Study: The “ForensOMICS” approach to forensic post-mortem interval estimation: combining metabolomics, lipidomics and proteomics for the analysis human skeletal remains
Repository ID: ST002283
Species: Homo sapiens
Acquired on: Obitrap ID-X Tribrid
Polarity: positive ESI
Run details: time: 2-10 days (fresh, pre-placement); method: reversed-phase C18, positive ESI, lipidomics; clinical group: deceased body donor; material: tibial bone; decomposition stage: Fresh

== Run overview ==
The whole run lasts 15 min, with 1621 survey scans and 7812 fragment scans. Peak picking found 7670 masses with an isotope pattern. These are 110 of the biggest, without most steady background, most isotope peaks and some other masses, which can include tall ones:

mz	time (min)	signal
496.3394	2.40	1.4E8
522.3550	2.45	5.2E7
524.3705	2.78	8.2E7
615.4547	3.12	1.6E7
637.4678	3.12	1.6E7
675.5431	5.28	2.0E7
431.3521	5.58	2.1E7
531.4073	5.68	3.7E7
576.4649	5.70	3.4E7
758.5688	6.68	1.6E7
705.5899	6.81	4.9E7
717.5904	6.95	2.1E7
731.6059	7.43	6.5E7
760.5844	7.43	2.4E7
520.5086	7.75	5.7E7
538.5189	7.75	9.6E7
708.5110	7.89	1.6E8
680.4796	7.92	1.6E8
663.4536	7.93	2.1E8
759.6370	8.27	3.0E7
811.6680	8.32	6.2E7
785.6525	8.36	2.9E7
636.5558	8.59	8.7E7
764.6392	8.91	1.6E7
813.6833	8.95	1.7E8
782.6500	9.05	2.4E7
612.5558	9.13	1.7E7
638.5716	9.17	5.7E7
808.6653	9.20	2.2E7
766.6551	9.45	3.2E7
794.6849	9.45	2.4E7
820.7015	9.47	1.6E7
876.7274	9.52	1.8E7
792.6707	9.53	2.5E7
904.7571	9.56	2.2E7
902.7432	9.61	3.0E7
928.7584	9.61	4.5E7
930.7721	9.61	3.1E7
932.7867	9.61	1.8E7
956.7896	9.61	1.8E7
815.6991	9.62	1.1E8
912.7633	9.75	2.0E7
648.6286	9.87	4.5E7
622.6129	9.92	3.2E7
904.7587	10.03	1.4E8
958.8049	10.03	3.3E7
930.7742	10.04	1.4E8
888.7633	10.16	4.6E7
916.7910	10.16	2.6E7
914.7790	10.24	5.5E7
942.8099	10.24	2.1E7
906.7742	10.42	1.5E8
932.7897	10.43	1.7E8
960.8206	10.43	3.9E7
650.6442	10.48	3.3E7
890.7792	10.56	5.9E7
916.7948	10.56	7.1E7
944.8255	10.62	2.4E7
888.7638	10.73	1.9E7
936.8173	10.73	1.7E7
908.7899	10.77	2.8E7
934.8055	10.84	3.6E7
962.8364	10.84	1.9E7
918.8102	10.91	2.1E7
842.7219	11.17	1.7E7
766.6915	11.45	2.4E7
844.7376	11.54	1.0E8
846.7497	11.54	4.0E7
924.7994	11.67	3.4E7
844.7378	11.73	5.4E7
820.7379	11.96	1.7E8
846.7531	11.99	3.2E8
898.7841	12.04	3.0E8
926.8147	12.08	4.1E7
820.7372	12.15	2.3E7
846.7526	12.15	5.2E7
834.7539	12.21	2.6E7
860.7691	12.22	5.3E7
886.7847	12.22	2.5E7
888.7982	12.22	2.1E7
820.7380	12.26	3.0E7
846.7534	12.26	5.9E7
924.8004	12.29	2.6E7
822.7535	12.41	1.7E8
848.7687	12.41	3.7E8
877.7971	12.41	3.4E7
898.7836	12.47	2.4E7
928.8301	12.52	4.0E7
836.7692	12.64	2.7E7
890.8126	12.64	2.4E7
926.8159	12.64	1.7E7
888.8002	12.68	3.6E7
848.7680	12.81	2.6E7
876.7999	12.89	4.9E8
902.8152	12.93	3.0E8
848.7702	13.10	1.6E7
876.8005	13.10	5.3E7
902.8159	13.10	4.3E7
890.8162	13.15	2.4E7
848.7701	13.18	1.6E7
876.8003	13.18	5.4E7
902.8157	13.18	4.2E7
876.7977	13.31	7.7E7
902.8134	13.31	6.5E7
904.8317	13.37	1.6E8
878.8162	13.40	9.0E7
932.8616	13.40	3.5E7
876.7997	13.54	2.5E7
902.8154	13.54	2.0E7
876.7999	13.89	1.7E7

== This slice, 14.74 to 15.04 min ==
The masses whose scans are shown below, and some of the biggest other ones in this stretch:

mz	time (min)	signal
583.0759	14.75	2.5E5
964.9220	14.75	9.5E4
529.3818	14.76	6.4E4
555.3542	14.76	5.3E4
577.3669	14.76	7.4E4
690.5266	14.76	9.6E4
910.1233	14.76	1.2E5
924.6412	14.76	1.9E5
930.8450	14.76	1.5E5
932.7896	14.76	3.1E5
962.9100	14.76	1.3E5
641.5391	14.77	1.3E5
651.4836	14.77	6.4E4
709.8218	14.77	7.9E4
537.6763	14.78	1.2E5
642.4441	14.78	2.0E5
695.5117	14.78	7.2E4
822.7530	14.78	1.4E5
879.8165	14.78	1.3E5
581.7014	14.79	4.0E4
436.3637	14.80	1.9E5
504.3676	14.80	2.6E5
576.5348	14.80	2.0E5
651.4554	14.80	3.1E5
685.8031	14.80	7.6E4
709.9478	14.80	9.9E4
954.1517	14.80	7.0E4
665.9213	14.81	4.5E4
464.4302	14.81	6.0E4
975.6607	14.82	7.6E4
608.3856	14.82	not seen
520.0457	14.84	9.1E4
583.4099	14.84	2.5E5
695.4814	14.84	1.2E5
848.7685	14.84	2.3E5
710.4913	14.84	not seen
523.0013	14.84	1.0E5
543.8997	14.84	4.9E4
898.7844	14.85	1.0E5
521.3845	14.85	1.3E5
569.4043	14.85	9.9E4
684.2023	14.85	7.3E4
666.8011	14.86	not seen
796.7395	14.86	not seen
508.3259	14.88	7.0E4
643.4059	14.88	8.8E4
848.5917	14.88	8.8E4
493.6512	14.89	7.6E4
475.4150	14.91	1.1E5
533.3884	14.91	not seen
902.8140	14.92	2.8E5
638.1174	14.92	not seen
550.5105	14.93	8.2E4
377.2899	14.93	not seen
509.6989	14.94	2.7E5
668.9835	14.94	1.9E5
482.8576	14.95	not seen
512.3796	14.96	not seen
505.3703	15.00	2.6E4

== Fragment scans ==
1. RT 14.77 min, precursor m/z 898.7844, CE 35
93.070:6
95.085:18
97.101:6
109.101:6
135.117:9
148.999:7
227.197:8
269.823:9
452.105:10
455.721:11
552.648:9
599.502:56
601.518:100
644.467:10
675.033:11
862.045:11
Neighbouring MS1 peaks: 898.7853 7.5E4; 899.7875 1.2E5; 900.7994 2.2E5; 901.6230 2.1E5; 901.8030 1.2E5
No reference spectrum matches. No confident formula. Low-mass fragments fit 135.117 C10H15+, 109.101 C8H13+, 97.101 C7H13+, 95.085 C7H11+, 93.070 C7H9+.

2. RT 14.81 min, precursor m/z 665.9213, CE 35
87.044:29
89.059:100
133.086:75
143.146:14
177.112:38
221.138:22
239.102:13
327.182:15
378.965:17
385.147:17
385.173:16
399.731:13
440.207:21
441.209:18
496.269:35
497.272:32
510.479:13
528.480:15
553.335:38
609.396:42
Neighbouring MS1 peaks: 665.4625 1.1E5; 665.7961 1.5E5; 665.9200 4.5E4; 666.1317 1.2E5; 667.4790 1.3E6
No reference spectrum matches. No confident formula. Low-mass fragments fit 133.086 C6H13O3+, 89.059 C4H9O2+, 87.044 C4H7O2+. The spectrum may be mixed.

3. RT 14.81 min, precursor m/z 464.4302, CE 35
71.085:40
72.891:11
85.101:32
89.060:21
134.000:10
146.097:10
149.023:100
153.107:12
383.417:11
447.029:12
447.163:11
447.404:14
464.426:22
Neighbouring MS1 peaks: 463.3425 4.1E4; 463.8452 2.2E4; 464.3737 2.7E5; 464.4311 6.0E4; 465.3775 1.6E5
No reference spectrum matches. No confident formula. Low-mass fragments fit 89.060 C4H9O2+, 85.101 C6H13+, 71.085 C5H11+. The spectrum may be mixed.

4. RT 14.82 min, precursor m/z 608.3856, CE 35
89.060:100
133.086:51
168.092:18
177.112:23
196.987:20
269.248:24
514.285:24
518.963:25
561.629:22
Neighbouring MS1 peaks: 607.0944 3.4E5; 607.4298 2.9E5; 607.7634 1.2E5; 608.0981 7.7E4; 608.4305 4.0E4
[M+NH4]+ of C26H54O14, probably HO-PEG13-OH, OCCOCCOCCOCCOCCOCCOCCOCCOCCOCCOCCOCCOCCO. A better scan would help confirm this. Estimated probability 0.75.
Assigned peaks: 89.060 C4H9O2+; 133.086 C6H13O3+; 168.092 C13H12+•; 177.112 C8H17O4+
Structure candidates for C26H54O14 [M+NH4]+, most likely first: HO-PEG13-OH, OCCOCCOCCOCCOCCOCCOCCOCCOCCOCCOCCOCCOCCO: 0.75; none of these: 0.25

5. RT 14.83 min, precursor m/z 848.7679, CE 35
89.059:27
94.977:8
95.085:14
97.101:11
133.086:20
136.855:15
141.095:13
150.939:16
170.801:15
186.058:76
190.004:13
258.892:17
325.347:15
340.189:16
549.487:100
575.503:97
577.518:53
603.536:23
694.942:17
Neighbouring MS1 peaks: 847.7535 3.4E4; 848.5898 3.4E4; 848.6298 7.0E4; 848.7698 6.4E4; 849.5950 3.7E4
Best ion formula, uncertain: C53H102NO6+.
Assigned peaks: 95.085 C7H11+; 97.101 C7H13+; 549.487 C35H65O4+; 575.503 C37H67O4+; 577.518 C37H69O4+

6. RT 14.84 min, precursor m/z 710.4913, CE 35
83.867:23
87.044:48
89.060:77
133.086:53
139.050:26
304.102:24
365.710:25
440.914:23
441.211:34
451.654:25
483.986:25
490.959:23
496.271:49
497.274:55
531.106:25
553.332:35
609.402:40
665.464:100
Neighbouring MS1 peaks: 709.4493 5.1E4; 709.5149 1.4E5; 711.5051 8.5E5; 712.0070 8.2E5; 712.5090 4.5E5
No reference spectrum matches. No confident formula. Low-mass fragments fit 139.050 C6H7N2O2+, 87.044 C4H7O2+.

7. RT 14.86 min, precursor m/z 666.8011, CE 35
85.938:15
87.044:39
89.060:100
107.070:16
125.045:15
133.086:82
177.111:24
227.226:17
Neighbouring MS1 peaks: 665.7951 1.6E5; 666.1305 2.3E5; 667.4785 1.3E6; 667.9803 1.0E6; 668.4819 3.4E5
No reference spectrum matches. No confident formula. Low-mass fragments fit 133.086 C6H13O3+, 107.070 C4H11O3+, 89.060 C4H9O2+, 87.044 C4H7O2+.

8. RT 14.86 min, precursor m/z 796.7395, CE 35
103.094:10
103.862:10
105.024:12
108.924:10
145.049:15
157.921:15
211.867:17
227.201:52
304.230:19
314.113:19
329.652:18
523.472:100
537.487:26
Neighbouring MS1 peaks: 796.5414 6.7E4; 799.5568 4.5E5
[M+NH4]+ of TG 46:0, C49H94O6 (rule-based lipid annotation).
Assigned peaks: 145.049 C6H9O4+; 227.201 C14H27O2+; 523.472 C33H63O4+; 537.487 C34H65O4+

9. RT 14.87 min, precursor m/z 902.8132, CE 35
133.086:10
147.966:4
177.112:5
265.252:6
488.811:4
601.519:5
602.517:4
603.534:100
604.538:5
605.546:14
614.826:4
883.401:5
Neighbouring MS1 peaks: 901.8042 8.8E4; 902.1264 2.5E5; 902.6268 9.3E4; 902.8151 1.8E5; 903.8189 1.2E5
Lipid: TG 54:3 (C57H104O6, [M+NH4]+).
Assigned peaks: 265.252 C18H33O+; 601.519 C39H69O4+; 603.534 C39H71O4+

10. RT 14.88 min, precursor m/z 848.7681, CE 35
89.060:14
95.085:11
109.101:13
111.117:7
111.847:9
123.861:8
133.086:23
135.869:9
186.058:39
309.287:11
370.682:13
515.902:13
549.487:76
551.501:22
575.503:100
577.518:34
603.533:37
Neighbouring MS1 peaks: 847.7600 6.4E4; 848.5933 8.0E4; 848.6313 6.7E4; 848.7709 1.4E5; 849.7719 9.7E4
Best ion formula, uncertain: C53H102NO6+.
Assigned peaks: 95.085 C7H11+; 109.101 C8H13+; 111.117 C8H15+; 549.487 C35H65O4+; 551.501 C35H67O4+; 575.503 C37H67O4+; 577.518 C37H69O4+; 603.533 C39H71O4+

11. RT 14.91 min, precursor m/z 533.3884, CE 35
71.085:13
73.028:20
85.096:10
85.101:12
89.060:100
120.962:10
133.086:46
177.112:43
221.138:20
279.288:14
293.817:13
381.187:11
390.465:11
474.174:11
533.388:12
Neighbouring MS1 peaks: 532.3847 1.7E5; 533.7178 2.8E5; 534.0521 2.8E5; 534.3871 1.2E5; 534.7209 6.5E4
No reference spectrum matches. No confident formula. Low-mass fragments fit 133.086 C6H13O3+, 89.060 C4H9O2+, 85.101 C6H13+, 73.028 C3H5O2+, 71.085 C5H11+.

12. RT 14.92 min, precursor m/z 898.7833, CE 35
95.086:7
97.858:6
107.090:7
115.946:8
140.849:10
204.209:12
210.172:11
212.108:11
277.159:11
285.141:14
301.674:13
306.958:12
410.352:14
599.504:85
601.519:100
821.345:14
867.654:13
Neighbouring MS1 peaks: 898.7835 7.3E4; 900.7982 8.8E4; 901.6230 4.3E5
Best ion formula, uncertain: C57H104NO6+.
Assigned peaks: 95.086 C7H11+; 277.159 C20H21O+; 599.504 C39H67O4+; 601.519 C39H69O4+

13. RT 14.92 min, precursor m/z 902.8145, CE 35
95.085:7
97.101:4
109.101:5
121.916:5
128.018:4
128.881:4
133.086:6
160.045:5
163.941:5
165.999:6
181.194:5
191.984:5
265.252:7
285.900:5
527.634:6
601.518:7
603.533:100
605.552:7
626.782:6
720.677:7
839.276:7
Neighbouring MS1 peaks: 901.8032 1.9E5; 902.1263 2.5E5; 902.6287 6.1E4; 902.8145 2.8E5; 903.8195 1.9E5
triacylglycerol; TG 54:3; C57H104O6; [M+NH4]+. Sum composition; the individual chains are not resolved.
Assigned peaks: 95.085 C7H11+; 97.101 C7H13+; 109.101 C8H13+; 128.018 CH6NO6+; 181.194 C13H25+; 265.252 C18H33O+; 601.518 C39H69O4+; 603.533 C39H71O4+

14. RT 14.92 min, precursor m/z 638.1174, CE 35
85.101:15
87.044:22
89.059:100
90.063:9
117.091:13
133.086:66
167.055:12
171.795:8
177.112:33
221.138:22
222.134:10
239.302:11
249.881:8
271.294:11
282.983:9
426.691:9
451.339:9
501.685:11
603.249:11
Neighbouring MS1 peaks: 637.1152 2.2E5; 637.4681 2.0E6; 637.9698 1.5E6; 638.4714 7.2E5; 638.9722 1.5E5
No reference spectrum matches. No confident formula. Low-mass fragments fit 133.086 C6H13O3+, 117.091 C6H13O2+, 89.059 C4H9O2+, 87.044 C4H7O2+, 85.101 C6H13+.

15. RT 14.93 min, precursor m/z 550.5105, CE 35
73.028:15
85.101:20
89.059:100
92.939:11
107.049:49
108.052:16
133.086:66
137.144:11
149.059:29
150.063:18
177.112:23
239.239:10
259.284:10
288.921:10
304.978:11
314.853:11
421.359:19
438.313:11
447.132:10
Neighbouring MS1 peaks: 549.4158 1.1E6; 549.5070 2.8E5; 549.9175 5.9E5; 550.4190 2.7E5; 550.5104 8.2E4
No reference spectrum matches. No confident formula. Low-mass fragments fit 133.086 C6H13O3+, 107.049 C7H7O+, 89.059 C4H9O2+, 85.101 C6H13+, 73.028 C3H5O2+. The spectrum may be mixed.

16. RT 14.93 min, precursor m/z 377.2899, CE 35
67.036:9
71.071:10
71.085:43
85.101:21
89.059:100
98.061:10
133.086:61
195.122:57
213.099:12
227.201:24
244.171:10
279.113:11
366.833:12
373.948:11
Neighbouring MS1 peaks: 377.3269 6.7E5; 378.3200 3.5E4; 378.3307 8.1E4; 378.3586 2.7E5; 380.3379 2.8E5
Best ion formula, uncertain: C20H41O6+. Estimated probability 0.61.
Assigned peaks: 71.085 C5H11+; 85.101 C6H13+; 89.059 C4H9O2+; 133.086 C6H13O3+; 195.122 C8H19O5+; 227.201 C14H27O2+

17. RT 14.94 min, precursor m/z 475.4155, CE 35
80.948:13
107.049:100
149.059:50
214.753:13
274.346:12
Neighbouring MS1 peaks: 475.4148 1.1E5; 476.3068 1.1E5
[M+H]+ of C31H54O3; a weak lead is octadecyl 3-(3-tert-butyl-4-hydroxyphenyl)propanoate, CCCCCCCCCCCCCCCCCCOC(=O)CCc1ccc(O)c(C(C)(C)C)c1 or something close to it. Estimated probability 0.59. Likely class: Fatty Acyls. A better scan would help confirm this.
Assigned peaks: 107.049 C7H7O+; 149.059 C9H9O2+

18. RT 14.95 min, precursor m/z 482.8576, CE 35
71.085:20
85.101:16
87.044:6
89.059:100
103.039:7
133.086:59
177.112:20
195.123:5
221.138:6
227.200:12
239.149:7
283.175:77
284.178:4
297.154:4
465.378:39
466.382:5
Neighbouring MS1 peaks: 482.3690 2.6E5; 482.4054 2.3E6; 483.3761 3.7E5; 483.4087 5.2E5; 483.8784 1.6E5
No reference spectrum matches. No confident formula. Low-mass fragments fit 133.086 C6H13O3+, 103.039 C4H7O3+, 89.059 C4H9O2+, 87.044 C4H7O2+, 85.101 C6H13+, 71.085 C5H11+.

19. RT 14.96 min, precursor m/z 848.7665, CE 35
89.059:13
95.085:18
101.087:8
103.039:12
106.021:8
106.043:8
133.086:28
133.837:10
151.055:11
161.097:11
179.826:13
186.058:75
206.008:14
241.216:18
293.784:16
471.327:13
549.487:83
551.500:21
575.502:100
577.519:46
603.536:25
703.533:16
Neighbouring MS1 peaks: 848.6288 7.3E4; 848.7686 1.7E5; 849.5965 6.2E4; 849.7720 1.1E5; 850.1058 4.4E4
triacylglycerol; TG 50:2; C53H98O6; [M+NH4]+. Only the total of carbons and double bonds is known.
Assigned peaks: 95.085 C7H11+; 103.039 C4H7O3+; 161.097 C11H13O+; 241.216 C15H29O2+; 549.487 C35H65O4+; 551.500 C35H67O4+; 575.502 C37H67O4+; 577.519 C37H69O4+

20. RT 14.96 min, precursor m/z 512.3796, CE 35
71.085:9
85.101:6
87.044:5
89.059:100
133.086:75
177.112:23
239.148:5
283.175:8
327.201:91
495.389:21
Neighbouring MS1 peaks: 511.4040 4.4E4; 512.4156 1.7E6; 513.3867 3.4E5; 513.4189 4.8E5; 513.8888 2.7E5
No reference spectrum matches. Tentative formulas, best first: C25H54NO9+ 0.77. If right, neutral C25H50O9, [M+NH4]+. Assuming C25H54NO9+: assigned product ions: 327.201 C14H31O8+, 283.175 C12H27O7+, 239.148 C10H23O6+, 177.112 C8H17O4+, 133.086 C6H13O3+, 89.059 C4H9O2+, 87.044 C4H7O2+, 85.101 C6H13+, 71.085 C5H11+.

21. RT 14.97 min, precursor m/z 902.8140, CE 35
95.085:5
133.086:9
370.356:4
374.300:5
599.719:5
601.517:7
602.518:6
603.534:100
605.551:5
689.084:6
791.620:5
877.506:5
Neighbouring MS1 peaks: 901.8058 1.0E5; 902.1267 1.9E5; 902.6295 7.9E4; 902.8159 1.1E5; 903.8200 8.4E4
Level 3: TG 54:3 | C57H104O6 | [M+NH4]+.
Assigned peaks: 95.085 C7H11+; 601.517 C39H69O4+; 603.534 C39H71O4+

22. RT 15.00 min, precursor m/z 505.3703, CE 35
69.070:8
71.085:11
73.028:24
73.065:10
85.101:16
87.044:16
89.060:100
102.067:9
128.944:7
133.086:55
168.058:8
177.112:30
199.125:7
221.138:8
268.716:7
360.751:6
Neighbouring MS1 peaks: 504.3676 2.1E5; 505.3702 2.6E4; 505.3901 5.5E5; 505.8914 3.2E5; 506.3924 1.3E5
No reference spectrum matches. No confident formula. Low-mass fragments fit 133.086 C6H13O3+, 89.060 C4H9O2+, 87.044 C4H7O2+, 85.101 C6H13+, 73.065 C4H9O+, 73.028 C3H5O2+, 71.085 C5H11+, 69.070 C5H9+. The spectrum may be mixed.

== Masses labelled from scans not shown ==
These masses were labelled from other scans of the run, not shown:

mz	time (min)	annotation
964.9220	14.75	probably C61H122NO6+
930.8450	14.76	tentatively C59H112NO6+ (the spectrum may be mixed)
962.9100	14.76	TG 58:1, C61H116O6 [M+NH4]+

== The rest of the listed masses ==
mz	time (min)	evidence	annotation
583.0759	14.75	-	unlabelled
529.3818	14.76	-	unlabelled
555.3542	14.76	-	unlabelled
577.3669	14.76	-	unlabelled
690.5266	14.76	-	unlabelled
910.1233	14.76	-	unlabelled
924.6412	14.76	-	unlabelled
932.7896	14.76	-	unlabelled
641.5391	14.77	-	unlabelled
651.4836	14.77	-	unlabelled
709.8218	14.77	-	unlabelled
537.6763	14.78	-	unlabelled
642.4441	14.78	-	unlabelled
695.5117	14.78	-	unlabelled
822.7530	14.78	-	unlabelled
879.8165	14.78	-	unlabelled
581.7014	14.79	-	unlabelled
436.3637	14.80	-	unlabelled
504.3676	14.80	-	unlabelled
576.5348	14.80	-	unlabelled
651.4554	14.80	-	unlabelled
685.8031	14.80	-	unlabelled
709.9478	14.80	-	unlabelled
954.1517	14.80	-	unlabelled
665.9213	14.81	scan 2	unlabelled
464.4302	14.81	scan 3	unlabelled
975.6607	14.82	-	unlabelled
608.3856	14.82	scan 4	likely HO-PEG13-OH, C26H54O14 [M+NH4]+, usually a lab contaminant (not in the survey scan, so doubtful)
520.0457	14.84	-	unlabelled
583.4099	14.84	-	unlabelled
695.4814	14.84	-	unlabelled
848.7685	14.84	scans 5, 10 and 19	TG 50:2, C53H98O6 [M+NH4]+
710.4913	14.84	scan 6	unlabelled
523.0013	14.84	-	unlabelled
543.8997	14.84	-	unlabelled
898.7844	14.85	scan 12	tentatively C57H104NO6+
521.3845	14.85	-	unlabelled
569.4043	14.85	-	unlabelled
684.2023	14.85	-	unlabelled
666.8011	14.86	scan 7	unlabelled
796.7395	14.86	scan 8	TG 46:0, C49H94O6 [M+NH4]+ (not in the survey scan, so doubtful)
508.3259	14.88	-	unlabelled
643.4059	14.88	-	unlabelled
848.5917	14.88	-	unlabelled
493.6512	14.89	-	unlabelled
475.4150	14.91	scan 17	tentatively octadecyl 3-(3-tert-butyl-4-hydroxyphenyl)propanoate or an isomer, C31H54O3 [M+H]+, usually a lab contaminant
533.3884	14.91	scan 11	unlabelled
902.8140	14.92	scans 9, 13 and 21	TG 54:3, C57H104O6 [M+NH4]+
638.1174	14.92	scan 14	unlabelled
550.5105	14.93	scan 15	unlabelled
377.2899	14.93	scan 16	tentatively C20H41O6+ (not in the survey scan, so doubtful)
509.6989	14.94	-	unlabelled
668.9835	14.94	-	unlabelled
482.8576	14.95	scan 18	unlabelled
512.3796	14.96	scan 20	unlabelled
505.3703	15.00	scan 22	unlabelled